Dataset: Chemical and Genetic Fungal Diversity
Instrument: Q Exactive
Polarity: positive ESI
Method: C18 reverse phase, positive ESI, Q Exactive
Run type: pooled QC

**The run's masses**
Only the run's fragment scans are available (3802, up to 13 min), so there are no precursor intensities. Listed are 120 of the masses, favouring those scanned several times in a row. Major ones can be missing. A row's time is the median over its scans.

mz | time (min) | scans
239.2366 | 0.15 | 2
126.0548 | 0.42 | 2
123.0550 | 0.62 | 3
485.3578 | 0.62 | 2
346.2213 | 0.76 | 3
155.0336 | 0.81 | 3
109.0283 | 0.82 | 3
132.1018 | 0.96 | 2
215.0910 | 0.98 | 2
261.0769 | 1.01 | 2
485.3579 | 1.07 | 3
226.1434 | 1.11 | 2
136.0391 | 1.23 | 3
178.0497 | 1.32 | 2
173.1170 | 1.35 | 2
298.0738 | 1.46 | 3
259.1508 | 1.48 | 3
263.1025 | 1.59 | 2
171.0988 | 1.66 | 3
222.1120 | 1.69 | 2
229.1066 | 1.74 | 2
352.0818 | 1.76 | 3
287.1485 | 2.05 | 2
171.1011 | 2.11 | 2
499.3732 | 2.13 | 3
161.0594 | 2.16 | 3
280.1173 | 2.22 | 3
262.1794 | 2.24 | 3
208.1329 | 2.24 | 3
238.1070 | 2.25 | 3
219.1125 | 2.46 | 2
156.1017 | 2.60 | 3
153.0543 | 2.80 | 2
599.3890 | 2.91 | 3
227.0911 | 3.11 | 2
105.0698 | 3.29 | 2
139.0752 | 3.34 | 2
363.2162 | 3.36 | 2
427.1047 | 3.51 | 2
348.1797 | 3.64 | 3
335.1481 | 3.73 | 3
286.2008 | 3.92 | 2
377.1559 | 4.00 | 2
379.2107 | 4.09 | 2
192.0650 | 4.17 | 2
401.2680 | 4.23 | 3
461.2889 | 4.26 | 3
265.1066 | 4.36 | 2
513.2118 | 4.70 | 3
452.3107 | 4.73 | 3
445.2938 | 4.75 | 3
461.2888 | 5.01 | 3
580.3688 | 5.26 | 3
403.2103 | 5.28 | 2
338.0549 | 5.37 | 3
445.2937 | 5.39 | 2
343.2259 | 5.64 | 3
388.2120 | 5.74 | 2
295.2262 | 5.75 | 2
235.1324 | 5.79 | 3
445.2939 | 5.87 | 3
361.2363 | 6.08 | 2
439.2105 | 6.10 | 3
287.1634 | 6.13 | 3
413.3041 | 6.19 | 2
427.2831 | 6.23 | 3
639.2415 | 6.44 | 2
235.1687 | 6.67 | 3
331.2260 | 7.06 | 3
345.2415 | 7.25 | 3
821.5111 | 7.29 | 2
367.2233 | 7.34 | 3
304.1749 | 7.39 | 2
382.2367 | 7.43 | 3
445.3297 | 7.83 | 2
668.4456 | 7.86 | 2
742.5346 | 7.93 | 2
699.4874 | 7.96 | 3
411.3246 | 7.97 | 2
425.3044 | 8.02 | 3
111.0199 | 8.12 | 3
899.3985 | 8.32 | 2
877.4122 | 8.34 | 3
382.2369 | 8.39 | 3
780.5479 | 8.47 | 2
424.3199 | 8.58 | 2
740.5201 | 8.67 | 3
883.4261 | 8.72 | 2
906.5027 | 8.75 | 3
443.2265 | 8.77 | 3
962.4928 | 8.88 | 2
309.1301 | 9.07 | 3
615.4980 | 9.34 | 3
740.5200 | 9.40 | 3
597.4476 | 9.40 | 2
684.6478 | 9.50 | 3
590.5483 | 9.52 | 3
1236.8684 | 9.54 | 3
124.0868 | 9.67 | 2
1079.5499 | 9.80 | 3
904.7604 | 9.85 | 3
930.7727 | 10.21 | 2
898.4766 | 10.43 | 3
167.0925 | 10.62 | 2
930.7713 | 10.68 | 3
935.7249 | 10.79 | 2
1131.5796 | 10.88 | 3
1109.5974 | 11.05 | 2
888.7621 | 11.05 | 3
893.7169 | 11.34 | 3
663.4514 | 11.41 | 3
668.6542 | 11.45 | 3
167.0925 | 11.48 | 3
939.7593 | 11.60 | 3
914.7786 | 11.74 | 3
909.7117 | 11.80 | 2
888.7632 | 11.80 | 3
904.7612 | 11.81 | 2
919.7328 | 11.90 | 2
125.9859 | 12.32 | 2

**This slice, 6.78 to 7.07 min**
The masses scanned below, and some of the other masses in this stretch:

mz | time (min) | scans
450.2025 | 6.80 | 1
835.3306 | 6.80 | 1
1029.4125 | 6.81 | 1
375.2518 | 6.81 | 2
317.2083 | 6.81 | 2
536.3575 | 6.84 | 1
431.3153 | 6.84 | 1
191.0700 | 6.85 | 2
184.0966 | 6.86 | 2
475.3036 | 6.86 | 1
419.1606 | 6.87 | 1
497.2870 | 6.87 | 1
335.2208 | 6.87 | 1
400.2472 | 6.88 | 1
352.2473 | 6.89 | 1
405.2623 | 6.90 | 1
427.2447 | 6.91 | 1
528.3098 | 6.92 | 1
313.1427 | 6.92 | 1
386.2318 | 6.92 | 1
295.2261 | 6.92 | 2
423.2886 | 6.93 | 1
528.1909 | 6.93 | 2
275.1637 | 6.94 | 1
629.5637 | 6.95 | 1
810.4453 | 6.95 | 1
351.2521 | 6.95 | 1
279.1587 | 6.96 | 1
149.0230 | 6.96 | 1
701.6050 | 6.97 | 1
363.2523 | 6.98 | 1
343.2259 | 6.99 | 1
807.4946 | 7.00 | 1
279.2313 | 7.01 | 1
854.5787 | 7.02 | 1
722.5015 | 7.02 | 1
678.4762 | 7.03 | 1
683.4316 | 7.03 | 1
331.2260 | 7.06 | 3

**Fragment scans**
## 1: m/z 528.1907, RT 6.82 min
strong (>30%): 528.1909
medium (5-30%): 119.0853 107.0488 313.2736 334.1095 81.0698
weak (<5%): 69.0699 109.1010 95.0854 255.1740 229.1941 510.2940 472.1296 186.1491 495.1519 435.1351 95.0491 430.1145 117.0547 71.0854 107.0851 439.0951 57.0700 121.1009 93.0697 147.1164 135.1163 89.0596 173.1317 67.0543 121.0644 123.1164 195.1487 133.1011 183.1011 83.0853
[M+Na]+ of C29H24FN7O; best candidate, uncertain: Adavivint, CC(C)CC(=O)Nc1cncc(-c2ccc3[nH]nc(-c4nc5c(-c6cccc(F)c6)cncc5[nH]4)c3c2)c1. This scan alone may not settle the call. Estimated probability 0.57.
Peak formulas, by exact mass: 57.0700 = C4H9+; 67.0543 = C5H7+; 69.0699 = C5H9+; 71.0854 = C5H11+; 81.0698 = C6H9+; 83.0853 = C6H11+; 93.0697 = C7H9+; 95.0491 = C6H7O+; 95.0854 = C7H11+; 107.0488 = C7H7O+; 107.0851 = C8H11+; 109.1010 = C8H13+; 119.0853 = C9H11+; 121.0644 = C8H9O+; 121.1009 = C9H13+; 123.1164 = C9H15+; 135.1163 = C10H15+; 147.1164 = C11H15+; 173.1317 = C13H17+; 334.1095 = C18H13FN5O+ loss of C11H11N2Na; 435.1351 = C25H16FN6O+ loss of C4H8NNa; 439.0951 = C26H13FN4NaO+ loss of C3H11N3; 472.1296 = C25H16FN7NaO+ loss of C4H8; 528.1909 = C29H24FN7NaO+ precursor
Candidates for C29H24FN7O [M+Na]+, with the chance of each: Adavivint, CC(C)CC(=O)Nc1cncc(-c2ccc3[nH]nc(-c4nc5c(-c6cccc(F)c6)cncc5[nH]4)c3c2)c1: 0.57; none of these: 0.43

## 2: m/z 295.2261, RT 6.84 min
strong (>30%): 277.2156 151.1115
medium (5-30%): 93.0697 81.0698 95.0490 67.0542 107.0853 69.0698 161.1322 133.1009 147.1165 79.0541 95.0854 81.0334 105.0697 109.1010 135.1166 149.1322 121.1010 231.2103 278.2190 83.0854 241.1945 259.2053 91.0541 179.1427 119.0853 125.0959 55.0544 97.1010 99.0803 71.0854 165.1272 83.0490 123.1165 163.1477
A weak lead: FA 18:3;O, C18H30O3, [M+H]+. Estimated probability 0.56.
Peak formulas, by exact mass: 55.0544 = C4H7+; 67.0542 = C5H7+; 69.0698 = C5H9+; 71.0854 = C5H11+; 79.0541 = C6H7+; 81.0334 = C5H5O+; 81.0698 = C6H9+; 83.0490 = C5H7O+; 83.0854 = C6H11+; 91.0541 = C7H7+; 93.0697 = C7H9+; 95.0490 = C6H7O+; 95.0854 = C7H11+; 97.1010 = C7H13+ loss of C11H18O3; 99.0803 = C6H11O+ loss of C12H20O2; 105.0697 = C8H9+ loss of C10H22O3; 107.0853 = C8H11+ loss of C10H20O3; 109.1010 = C8H13+ loss of C10H18O3; 119.0853 = C9H11+ loss of C9H20O3; 121.1010 = C9H13+ loss of C9H18O3; 123.1165 = C9H15+ loss of C9H16O3; 125.0959 = C8H13O+ loss of C10H18O2; 133.1009 = C10H13+ loss of C8H18O3; 135.1166 = C10H15+ loss of C8H16O3; 147.1165 = C11H15+ loss of C7H16O3; 149.1322 = C11H17+ loss of C7H14O3; 151.1115 = C10H15O+ loss of C8H16O2; 161.1322 = C12H17+ loss of C6H14O3; 163.1477 = C12H19+ loss of C6H12O3; 165.1272 = C11H17O+ loss of C7H14O2; 179.1427 = C12H19O+ loss of C6H12O2; 231.2103 = C17H27+ loss of CH2O2 + H2O; 241.1945 = C18H25+ loss of 3 H2O; 259.2053 = C18H27O+ loss of 2 H2O; 277.2156 = C18H29O2+ loss of H2O

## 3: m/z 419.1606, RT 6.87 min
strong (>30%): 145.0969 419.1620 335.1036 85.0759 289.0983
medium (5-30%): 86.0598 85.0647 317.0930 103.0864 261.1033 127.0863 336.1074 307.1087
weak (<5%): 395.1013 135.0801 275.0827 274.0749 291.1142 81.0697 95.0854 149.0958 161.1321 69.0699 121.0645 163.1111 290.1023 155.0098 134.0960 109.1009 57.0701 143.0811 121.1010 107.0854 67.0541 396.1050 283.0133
Ion formula probably C24H28KO4+. Another ion of the same compound would help confirm this.

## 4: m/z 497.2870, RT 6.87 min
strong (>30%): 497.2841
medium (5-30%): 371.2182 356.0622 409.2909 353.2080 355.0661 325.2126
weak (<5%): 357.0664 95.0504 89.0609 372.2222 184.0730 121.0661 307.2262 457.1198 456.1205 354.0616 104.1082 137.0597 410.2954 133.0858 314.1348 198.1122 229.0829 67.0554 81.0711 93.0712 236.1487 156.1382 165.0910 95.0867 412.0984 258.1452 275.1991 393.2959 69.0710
Likely formula C28H42O6 ([M+Na]+, ion C28H42NaO6+). This scan alone may not settle the call. Estimated probability 0.77.
Peak formulas, by exact mass: 137.0597 = C8H9O2+; 229.0829 = C12H14NaO3+; 307.2262 = C19H31O3+ loss of C9H11NaO3; 325.2126 = C20H30NaO2+ loss of C8H12O4; 353.2080 = C21H30NaO3+ loss of C7H12O3; 371.2182 = C21H32NaO4+ loss of C7H10O2; 497.2841 = C28H42NaO6+ precursor

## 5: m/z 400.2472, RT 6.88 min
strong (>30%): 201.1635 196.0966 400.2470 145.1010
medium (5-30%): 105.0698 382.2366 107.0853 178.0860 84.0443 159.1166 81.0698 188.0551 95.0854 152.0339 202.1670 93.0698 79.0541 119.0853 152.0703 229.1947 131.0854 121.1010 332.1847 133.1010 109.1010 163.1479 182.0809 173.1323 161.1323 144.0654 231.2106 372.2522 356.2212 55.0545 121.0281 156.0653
[M+H]+ of Altersetin (C24H33NO4); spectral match. CC=CC=CC1C=CC2CC(C)CCC2C1(C)C(O)=C1C(=O)C(C(C)O)N=C1O Could also be CC=CC=CC1C=CC2CC(C)CCC2C1(C)C(=O)c1c(O)[nH]c(C(C)O)c1O.
Peak formulas, by exact mass: 79.0541 = C6H7+; 81.0698 = C6H9+; 84.0443 = C4H6NO+; 93.0698 = C7H9+; 95.0854 = C7H11+; 105.0698 = C8H9+; 107.0853 = C8H11+; 109.1010 = C8H13+; 119.0853 = C9H11+; 121.0281 = C7H5O2+; 121.1010 = C9H13+; 131.0854 = C10H11+; 133.1010 = C10H13+; 145.1010 = C11H13+; 152.0339 = C7H6NO3+; 152.0703 = C8H10NO2+; 156.0653 = C7H10NO3+; 159.1166 = C12H15+; 161.1323 = C12H17+; 163.1479 = C12H19+; 173.1323 = C13H17+; 178.0860 = C10H12NO2+; 182.0809 = C9H12NO3+; 196.0966 = C10H14NO3+; 201.1635 = C15H21+ loss of C9H13NO4; 332.1847 = C19H26NO4+ loss of C5H8; 382.2366 = C24H32NO3+ loss of H2O; 400.2470 = C24H34NO4+ precursor

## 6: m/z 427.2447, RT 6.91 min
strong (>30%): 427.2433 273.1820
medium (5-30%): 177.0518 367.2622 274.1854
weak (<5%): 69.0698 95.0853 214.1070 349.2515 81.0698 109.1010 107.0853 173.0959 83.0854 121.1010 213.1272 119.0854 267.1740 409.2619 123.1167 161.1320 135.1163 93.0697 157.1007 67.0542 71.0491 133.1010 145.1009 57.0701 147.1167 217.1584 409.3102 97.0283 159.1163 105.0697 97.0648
Likely formula C24H36O5 ([M+Na]+, ion C24H36NaO5+). Estimated probability 0.88.
Peak formulas, by exact mass: 69.0698 = C5H9+; 81.0698 = C6H9+; 83.0854 = C6H11+; 95.0853 = C7H11+; 107.0853 = C8H11+; 109.1010 = C8H13+; 121.1010 = C9H13+; 173.0959 = C12H13O+; 177.0518 = C8H10NaO3+; 273.1820 = C16H26NaO2+ loss of C8H10O3; 427.2433 = C24H36NaO5+ precursor

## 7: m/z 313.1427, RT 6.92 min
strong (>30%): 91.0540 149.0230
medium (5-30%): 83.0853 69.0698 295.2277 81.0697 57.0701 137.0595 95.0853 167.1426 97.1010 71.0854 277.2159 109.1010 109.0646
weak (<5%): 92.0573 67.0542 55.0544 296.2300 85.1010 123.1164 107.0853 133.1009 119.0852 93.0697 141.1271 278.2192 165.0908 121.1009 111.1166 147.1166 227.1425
Likely Benzyl butyl phthalate, CCCCOC(=O)c1ccccc1C(=O)OCc1ccccc1 or a close isomer (C19H20O4, [M+H]+). Estimated probability 0.81. Likely class: Benzene and substituted derivatives.
Peak formulas, by exact mass: 55.0544 = C4H7+; 57.0701 = C4H9+; 67.0542 = C5H7+; 69.0698 = C5H9+; 71.0854 = C5H11+; 81.0697 = C6H9+; 83.0853 = C6H11+; 91.0540 = C7H7+; 95.0853 = C7H11+; 97.1010 = C7H13+; 109.0646 = C7H9O+; 109.1010 = C8H13+; 137.0595 = C8H9O2+ loss of C11H12O2; 149.0230 = C8H5O3+ loss of C11H16O
Candidates for C19H20O4 [M+H]+, with the chance of each: Benzyl butyl phthalate, CCCCOC(=O)c1ccccc1C(=O)OCc1ccccc1: 0.46; none of these: 0.54

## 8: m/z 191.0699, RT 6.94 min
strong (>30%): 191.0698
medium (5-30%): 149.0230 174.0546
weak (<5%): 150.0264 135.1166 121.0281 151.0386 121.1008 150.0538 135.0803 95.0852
The ion is C11H11O3+. This scan alone may not settle the call. Estimated probability 0.97.
Peak formulas, by exact mass: 149.0230 = C8H5O3+ loss of C3H6; 191.0698 = C11H11O3+ precursor
Candidates for C11H12O4 [M+H-H2O]+, with the chance of each: 2-propoxycarbonylbenzoic acid, CCCOC(=O)c1ccccc1C(=O)O: 0.36; none of these: 0.64

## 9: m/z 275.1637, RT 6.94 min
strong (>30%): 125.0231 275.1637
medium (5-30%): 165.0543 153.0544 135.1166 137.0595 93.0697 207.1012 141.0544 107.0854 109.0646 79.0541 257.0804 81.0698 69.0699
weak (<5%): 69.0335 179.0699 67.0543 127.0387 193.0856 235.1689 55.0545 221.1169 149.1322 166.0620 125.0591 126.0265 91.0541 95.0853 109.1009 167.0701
Likely formula C17H22O3 ([M+H]+, ion C17H23O3+). Estimated probability 0.78.
Peak formulas, by exact mass: 67.0543 = C5H7+; 69.0335 = C4H5O+; 69.0699 = C5H9+; 79.0541 = C6H7+ loss of C11H16O3; 81.0698 = C6H9+ loss of C11H14O3; 93.0697 = C7H9+ loss of C10H14O3; 107.0854 = C8H11+ loss of C9H12O3; 109.0646 = C7H9O+ loss of C10H14O2; 125.0231 = C6H5O3+ loss of C11H18; 135.1166 = C10H15+ loss of C7H8O3; 137.0595 = C8H9O2+ loss of C9H14O; 141.0544 = C7H9O3+ loss of C10H14; 153.0544 = C8H9O3+ loss of C9H14; 165.0543 = C9H9O3+ loss of C8H14; 179.0699 = C10H11O3+ loss of C7H12; 207.1012 = C12H15O3+ loss of C5H8; 275.1637 = C17H23O3+ precursor
Candidates for C17H22O3 [M+H]+, with the chance of each: Cc1c(O)cc(C2C(C)C=CC3CCCCC32)oc1=O: 0.24; CC=CC=CCCCCC=Cc1cc(O)c(C)c(=O)o1: 0.19; none of these: 0.57

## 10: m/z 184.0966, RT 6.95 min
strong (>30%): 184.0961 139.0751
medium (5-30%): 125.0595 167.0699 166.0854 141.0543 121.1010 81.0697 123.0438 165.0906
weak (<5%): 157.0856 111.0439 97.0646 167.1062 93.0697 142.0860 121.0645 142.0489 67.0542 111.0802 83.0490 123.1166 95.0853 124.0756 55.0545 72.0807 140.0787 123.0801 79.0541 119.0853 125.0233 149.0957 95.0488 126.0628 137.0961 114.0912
Likely formula C9H13NO3 ([M+H]+, ion C9H14NO3+). Estimated probability 0.93.
Peak formulas, by exact mass: 55.0545 = C4H7+ loss of C5H7NO3; 67.0542 = C5H7+ loss of C4H7NO3; 72.0807 = C4H10N+ loss of C5H4O3; 79.0541 = C6H7+ loss of C3H7NO3; 81.0697 = C6H9+ loss of C3H5NO3; 83.0490 = C5H7O+ loss of C4H7NO2; 93.0697 = C7H9+ loss of C2H5NO3; 95.0853 = C7H11+ loss of C2H3NO3; 97.0646 = C6H9O+ loss of C3H5NO2; 111.0439 = C6H7O2+ loss of C3H7NO; 111.0802 = C7H11O+ loss of C2H3NO2; 121.0645 = C8H9O+ loss of CH5NO2; 123.0438 = C7H7O2+ loss of C2H7NO; 123.0801 = C8H11O+ loss of CH3NO2; 124.0756 = C7H10NO+ loss of C2H4O2; 125.0233 = C6H5O3+ loss of C3H9N; 125.0595 = C7H9O2+ loss of C2H5NO; 139.0751 = C8H11O2+ loss of CH3NO; 141.0543 = C7H9O3+ loss of C2H5N; 142.0489 = C6H8NO3+ loss of C3H6; 142.0860 = C7H12NO2+ loss of C2H2O; 157.0856 = C8H13O3+ loss of HCN; 166.0854 = C9H12NO2+ loss of H2O; 167.0699 = C9H11O3+ loss of NH3; 184.0961 = C9H14NO3+ precursor
Candidates for C9H13NO3 [M+H]+, with the chance of each: 3-Aipta, CC(=O)C1=C(O)C(C(C)C)NC1=O: 0.20; none of these: 0.80

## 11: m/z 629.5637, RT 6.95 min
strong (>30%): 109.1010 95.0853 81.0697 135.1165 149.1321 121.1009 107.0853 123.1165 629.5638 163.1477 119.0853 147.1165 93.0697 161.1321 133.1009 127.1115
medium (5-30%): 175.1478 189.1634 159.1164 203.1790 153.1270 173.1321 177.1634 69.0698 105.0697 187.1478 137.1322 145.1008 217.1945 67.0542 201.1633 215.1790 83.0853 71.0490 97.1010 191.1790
Formula candidates: C45H73O+ 0.87. If right, neutral C45H72O, [M+H]+. Under C45H73O+: assigned ions: 217.1945 C16H25+, 215.1790 C16H23+, 203.1790 C15H23+, 201.1633 C15H21+, 191.1790 C14H23+, 189.1634 C14H21+, 187.1478 C14H19+, 177.1634 C13H21+, 175.1478 C13H19+, 173.1321 C13H17+, 163.1477 C12H19+, 161.1321 C12H17+, 159.1164 C12H15+, 153.1270 C10H17O+, 149.1321 C11H17+, 147.1165 C11H15+, 145.1008 C11H13+, 137.1322 C10H17+, 135.1165 C10H15+, 133.1009 C10H13+, 127.1115 C8H15O+, 123.1165 C9H15+, 121.1009 C9H13+, 119.0853 C9H11+, 109.1010 C8H13+, 107.0853 C8H11+, 105.0697 C8H9+, 97.1010 C7H13+, 95.0853 C7H11+, 93.0697 C7H9+, 83.0853 C6H11+, 81.0697 C6H9+, 71.0490 C4H7O+, 69.0698 C5H9+, 67.0542 C5H7+. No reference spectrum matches.

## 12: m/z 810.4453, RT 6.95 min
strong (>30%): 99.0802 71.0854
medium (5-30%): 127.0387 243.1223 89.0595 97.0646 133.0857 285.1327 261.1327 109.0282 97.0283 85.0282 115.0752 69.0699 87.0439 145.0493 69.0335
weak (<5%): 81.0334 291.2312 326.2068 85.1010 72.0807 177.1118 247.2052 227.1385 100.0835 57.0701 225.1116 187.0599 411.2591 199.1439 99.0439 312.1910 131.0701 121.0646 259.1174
Likely formula C38H64O17 ([M+NH4]+, ion C38H68NO17+). Estimated probability 0.79.
Peak formulas, by exact mass: 69.0335 = C4H5O+; 69.0699 = C5H9+; 71.0854 = C5H11+; 81.0334 = C5H5O+; 85.0282 = C4H5O2+; 85.1010 = C6H13+; 87.0439 = C4H7O2+; 89.0595 = C4H9O2+; 97.0283 = C5H5O2+; 97.0646 = C6H9O+; 99.0802 = C6H11O+; 109.0282 = C6H5O2+; 115.0752 = C6H11O2+; 127.0387 = C6H7O3+; 133.0857 = C6H13O3+; 145.0493 = C6H9O4+; 177.1118 = C8H17O4+; 243.1223 = C12H19O5+; 247.2052 = C17H27O+; 261.1327 = C12H21O6+; 285.1327 = C14H21O6+; 291.2312 = C19H31O2+

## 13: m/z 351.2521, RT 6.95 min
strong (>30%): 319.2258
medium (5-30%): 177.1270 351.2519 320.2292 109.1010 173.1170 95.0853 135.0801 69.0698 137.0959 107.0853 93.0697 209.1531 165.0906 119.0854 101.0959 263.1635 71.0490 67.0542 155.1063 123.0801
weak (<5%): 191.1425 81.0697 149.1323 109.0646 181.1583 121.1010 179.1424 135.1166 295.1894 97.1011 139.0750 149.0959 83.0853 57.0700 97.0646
Likely formula C21H34O4 ([M+H]+, ion C21H35O4+). Estimated probability 0.81.
Peak formulas, by exact mass: 67.0542 = C5H7+; 69.0698 = C5H9+; 71.0490 = C4H7O+; 81.0697 = C6H9+; 93.0697 = C7H9+; 95.0853 = C7H11+; 101.0959 = C6H13O+; 107.0853 = C8H11+; 109.0646 = C7H9O+; 109.1010 = C8H13+; 119.0854 = C9H11+; 123.0801 = C8H11O+; 135.0801 = C9H11O+; 137.0959 = C9H13O+; 149.1323 = C11H17+; 155.1063 = C9H15O2+ loss of C12H20O2; 165.0906 = C10H13O2+ loss of C11H22O2; 173.1170 = C9H17O3+ loss of C12H18O; 177.1270 = C12H17O+ loss of C9H18O3; 181.1583 = C12H21O+ loss of C9H14O3; 191.1425 = C13H19O+ loss of C8H16O3; 209.1531 = C13H21O2+ loss of C8H14O2; 263.1635 = C16H23O3+ loss of C5H12O; 319.2258 = C20H31O3+ loss of CH4O; 351.2519 = C21H35O4+ precursor

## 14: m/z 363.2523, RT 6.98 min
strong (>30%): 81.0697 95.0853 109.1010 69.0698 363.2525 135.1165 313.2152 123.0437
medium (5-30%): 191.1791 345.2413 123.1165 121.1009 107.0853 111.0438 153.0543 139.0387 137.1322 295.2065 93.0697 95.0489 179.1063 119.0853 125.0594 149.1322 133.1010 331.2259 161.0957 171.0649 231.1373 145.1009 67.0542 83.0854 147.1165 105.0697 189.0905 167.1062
The ion is C22H35O4+. Estimated probability 1.00.
Peak formulas, by exact mass: 67.0542 = C5H7+; 69.0698 = C5H9+; 81.0697 = C6H9+; 83.0854 = C6H11+; 93.0697 = C7H9+; 95.0489 = C6H7O+; 95.0853 = C7H11+; 105.0697 = C8H9+; 107.0853 = C8H11+; 109.1010 = C8H13+; 111.0438 = C6H7O2+; 119.0853 = C9H11+; 121.1009 = C9H13+; 123.0437 = C7H7O2+; 123.1165 = C9H15+; 125.0594 = C7H9O2+; 133.1010 = C10H13+; 135.1165 = C10H15+; 137.1322 = C10H17+; 139.0387 = C7H7O3+; 145.1009 = C11H13+; 147.1165 = C11H15+; 149.1322 = C11H17+; 153.0543 = C8H9O3+; 161.0957 = C11H13O+; 167.1062 = C10H15O2+ loss of C12H20O2; 171.0649 = C8H11O4+ loss of C14H24; 179.1063 = C11H15O2+ loss of C11H20O2; 189.0905 = C12H13O2+ loss of C10H22O2; 191.1791 = C14H23+ loss of C8H12O4; 231.1373 = C15H19O2+ loss of C7H16O2; 313.2152 = C21H29O2+; 331.2259 = C21H31O3+ loss of CH4O; 345.2413 = C22H33O3+ loss of H2O; 363.2525 = C22H35O4+ precursor

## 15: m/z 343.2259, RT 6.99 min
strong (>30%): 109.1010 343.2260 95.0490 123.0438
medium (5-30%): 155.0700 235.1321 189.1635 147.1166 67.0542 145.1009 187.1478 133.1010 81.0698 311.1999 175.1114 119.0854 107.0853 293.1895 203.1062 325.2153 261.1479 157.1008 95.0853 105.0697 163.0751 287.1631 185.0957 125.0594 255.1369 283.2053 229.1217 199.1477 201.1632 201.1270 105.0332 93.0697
The ion is C22H31O3+. Estimated probability 1.00.
Peak formulas, by exact mass: 67.0542 = C5H7+; 81.0698 = C6H9+; 93.0697 = C7H9+; 95.0490 = C6H7O+; 95.0853 = C7H11+; 105.0332 = C7H5O+; 105.0697 = C8H9+; 107.0853 = C8H11+; 109.1010 = C8H13+; 119.0854 = C9H11+; 123.0438 = C7H7O2+; 125.0594 = C7H9O2+; 133.1010 = C10H13+; 145.1009 = C11H13+ loss of C11H18O3; 147.1166 = C11H15+ loss of C11H16O3; 155.0700 = C8H11O3+ loss of C14H20; 157.1008 = C12H13+ loss of C10H18O3; 163.0751 = C10H11O2+ loss of C12H20O; 175.1114 = C12H15O+ loss of C10H16O2; 185.0957 = C13H13O+ loss of C9H18O2; 187.1478 = C14H19+ loss of C8H12O3; 189.1635 = C14H21+ loss of C8H10O3; 199.1477 = C15H19+ loss of C7H12O3; 201.1270 = C14H17O+ loss of C8H14O2; 201.1632 = C15H21+ loss of C7H10O3; 203.1062 = C13H15O2+ loss of C9H16O; 229.1217 = C15H17O2+ loss of C7H14O; 235.1321 = C14H19O3+ loss of C8H12; 255.1369 = C17H19O2+ loss of C5H12O; 261.1479 = C16H21O3+ loss of C6H10; 283.2053 = C20H27O+ loss of C2H4O2; 287.1631 = C18H23O3+ loss of C4H8; 293.1895 = C21H25O+; 311.1999 = C21H27O2+ loss of CH4O; 325.2153 = C22H29O2+ loss of H2O; 343.2260 = C22H31O3+ precursor

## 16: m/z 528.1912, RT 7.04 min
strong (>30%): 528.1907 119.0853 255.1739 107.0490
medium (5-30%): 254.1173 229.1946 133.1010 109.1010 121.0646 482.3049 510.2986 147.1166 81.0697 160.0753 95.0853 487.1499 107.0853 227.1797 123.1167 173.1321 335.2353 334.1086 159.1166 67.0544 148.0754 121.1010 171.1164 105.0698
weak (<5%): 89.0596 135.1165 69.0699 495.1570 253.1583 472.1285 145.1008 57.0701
Precursor ion composition C20H34NO15+; no structure assigned.
Peak formulas, by exact mass: 57.0701 = C4H9+; 67.0544 = C5H7+; 69.0699 = C5H9+; 81.0697 = C6H9+; 89.0596 = C4H9O2+; 95.0853 = C7H11+; 105.0698 = C8H9+; 107.0490 = C7H7O+; 107.0853 = C8H11+; 109.1010 = C8H13+; 119.0853 = C9H11+; 121.0646 = C8H9O+; 121.1010 = C9H13+; 123.1167 = C9H15+; 133.1010 = C10H13+; 135.1165 = C10H15+; 145.1008 = C11H13+; 147.1166 = C11H15+; 148.0754 = C9H10NO+; 159.1166 = C12H15+; 160.0753 = C10H10NO+; 171.1164 = C13H15+; 173.1321 = C13H17+; 227.1797 = C17H23+; 229.1946 = C17H25+; 253.1583 = C18H21O+; 254.1173 = C16H16NO2+; 255.1739 = C18H23O+; 472.1285 = C16H26NO15+ loss of C4H8; 528.1907 = C20H34NO15+ precursor

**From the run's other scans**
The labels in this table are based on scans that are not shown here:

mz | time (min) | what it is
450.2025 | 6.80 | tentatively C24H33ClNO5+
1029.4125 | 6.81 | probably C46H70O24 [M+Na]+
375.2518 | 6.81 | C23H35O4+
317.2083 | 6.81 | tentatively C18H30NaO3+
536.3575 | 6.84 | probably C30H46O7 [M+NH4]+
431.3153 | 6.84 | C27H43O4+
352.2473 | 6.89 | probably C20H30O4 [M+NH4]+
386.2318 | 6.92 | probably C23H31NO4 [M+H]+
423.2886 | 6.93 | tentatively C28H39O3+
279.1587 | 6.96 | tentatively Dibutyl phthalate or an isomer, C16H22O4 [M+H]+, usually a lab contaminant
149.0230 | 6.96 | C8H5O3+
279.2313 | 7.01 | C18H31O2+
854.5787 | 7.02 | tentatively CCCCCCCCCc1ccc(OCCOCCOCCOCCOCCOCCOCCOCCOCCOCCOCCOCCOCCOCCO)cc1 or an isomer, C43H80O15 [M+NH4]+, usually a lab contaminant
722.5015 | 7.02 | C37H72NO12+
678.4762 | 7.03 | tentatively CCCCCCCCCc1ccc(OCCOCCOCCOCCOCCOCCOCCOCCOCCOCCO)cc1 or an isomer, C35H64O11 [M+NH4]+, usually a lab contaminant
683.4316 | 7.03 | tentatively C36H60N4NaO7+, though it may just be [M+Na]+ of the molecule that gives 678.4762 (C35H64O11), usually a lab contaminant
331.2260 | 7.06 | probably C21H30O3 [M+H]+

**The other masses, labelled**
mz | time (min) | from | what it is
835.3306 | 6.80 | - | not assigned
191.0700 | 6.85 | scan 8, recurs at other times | probably C11H11O3+ (perhaps background, or a peak's tail)
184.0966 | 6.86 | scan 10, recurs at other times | probably C9H13NO3 [M+H]+ (perhaps background, or a peak's tail)
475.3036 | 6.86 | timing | probably [M+H]+ of the molecule that gives 497.2870 (C28H42O6)
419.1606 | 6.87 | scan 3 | tentatively C24H28KO4+
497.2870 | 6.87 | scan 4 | probably C28H42O6 [M+Na]+
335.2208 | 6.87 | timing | probably [M+H]+ of the molecule that gives 352.2473 (C20H30O4)
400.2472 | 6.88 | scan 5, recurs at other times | putatively Altersetin or an isomer, C24H33NO4 [M+H]+ (perhaps background, or a peak's tail)
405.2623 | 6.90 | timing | probably [M+H]+ of the molecule that gives 427.2447 (C24H36O5)
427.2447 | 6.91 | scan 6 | probably C24H36O5 [M+Na]+
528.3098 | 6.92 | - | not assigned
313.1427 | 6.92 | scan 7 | likely Benzyl butyl phthalate or an isomer, C19H20O4 [M+H]+, usually a lab contaminant
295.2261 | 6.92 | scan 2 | tentatively FA 18:3;O, C18H30O3 [M+H]+
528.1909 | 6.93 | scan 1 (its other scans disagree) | tentatively Adavivint, C29H24FN7O [M+Na]+
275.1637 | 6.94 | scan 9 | probably C17H22O3 [M+H]+
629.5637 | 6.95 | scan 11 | not assigned
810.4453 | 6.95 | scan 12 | probably C38H64O17 [M+NH4]+
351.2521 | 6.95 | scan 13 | probably C21H34O4 [M+H]+
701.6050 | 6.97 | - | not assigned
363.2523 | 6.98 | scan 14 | C22H35O4+
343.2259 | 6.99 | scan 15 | C22H31O3+
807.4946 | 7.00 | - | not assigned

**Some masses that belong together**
- At 6.87 min, 2 masses probably come from one molecule, C28H42O6: 497.2870 [M+Na]+ and 475.3036 [M+H]+.
- At 6.89 min, 2 masses probably come from one molecule, C20H30O4: 352.2473 [M+NH4]+ and 335.2208 [M+H]+.
- At 6.91 min, 2 masses probably come from one molecule, C24H36O5: 427.2447 [M+Na]+ and 405.2623 [M+H]+.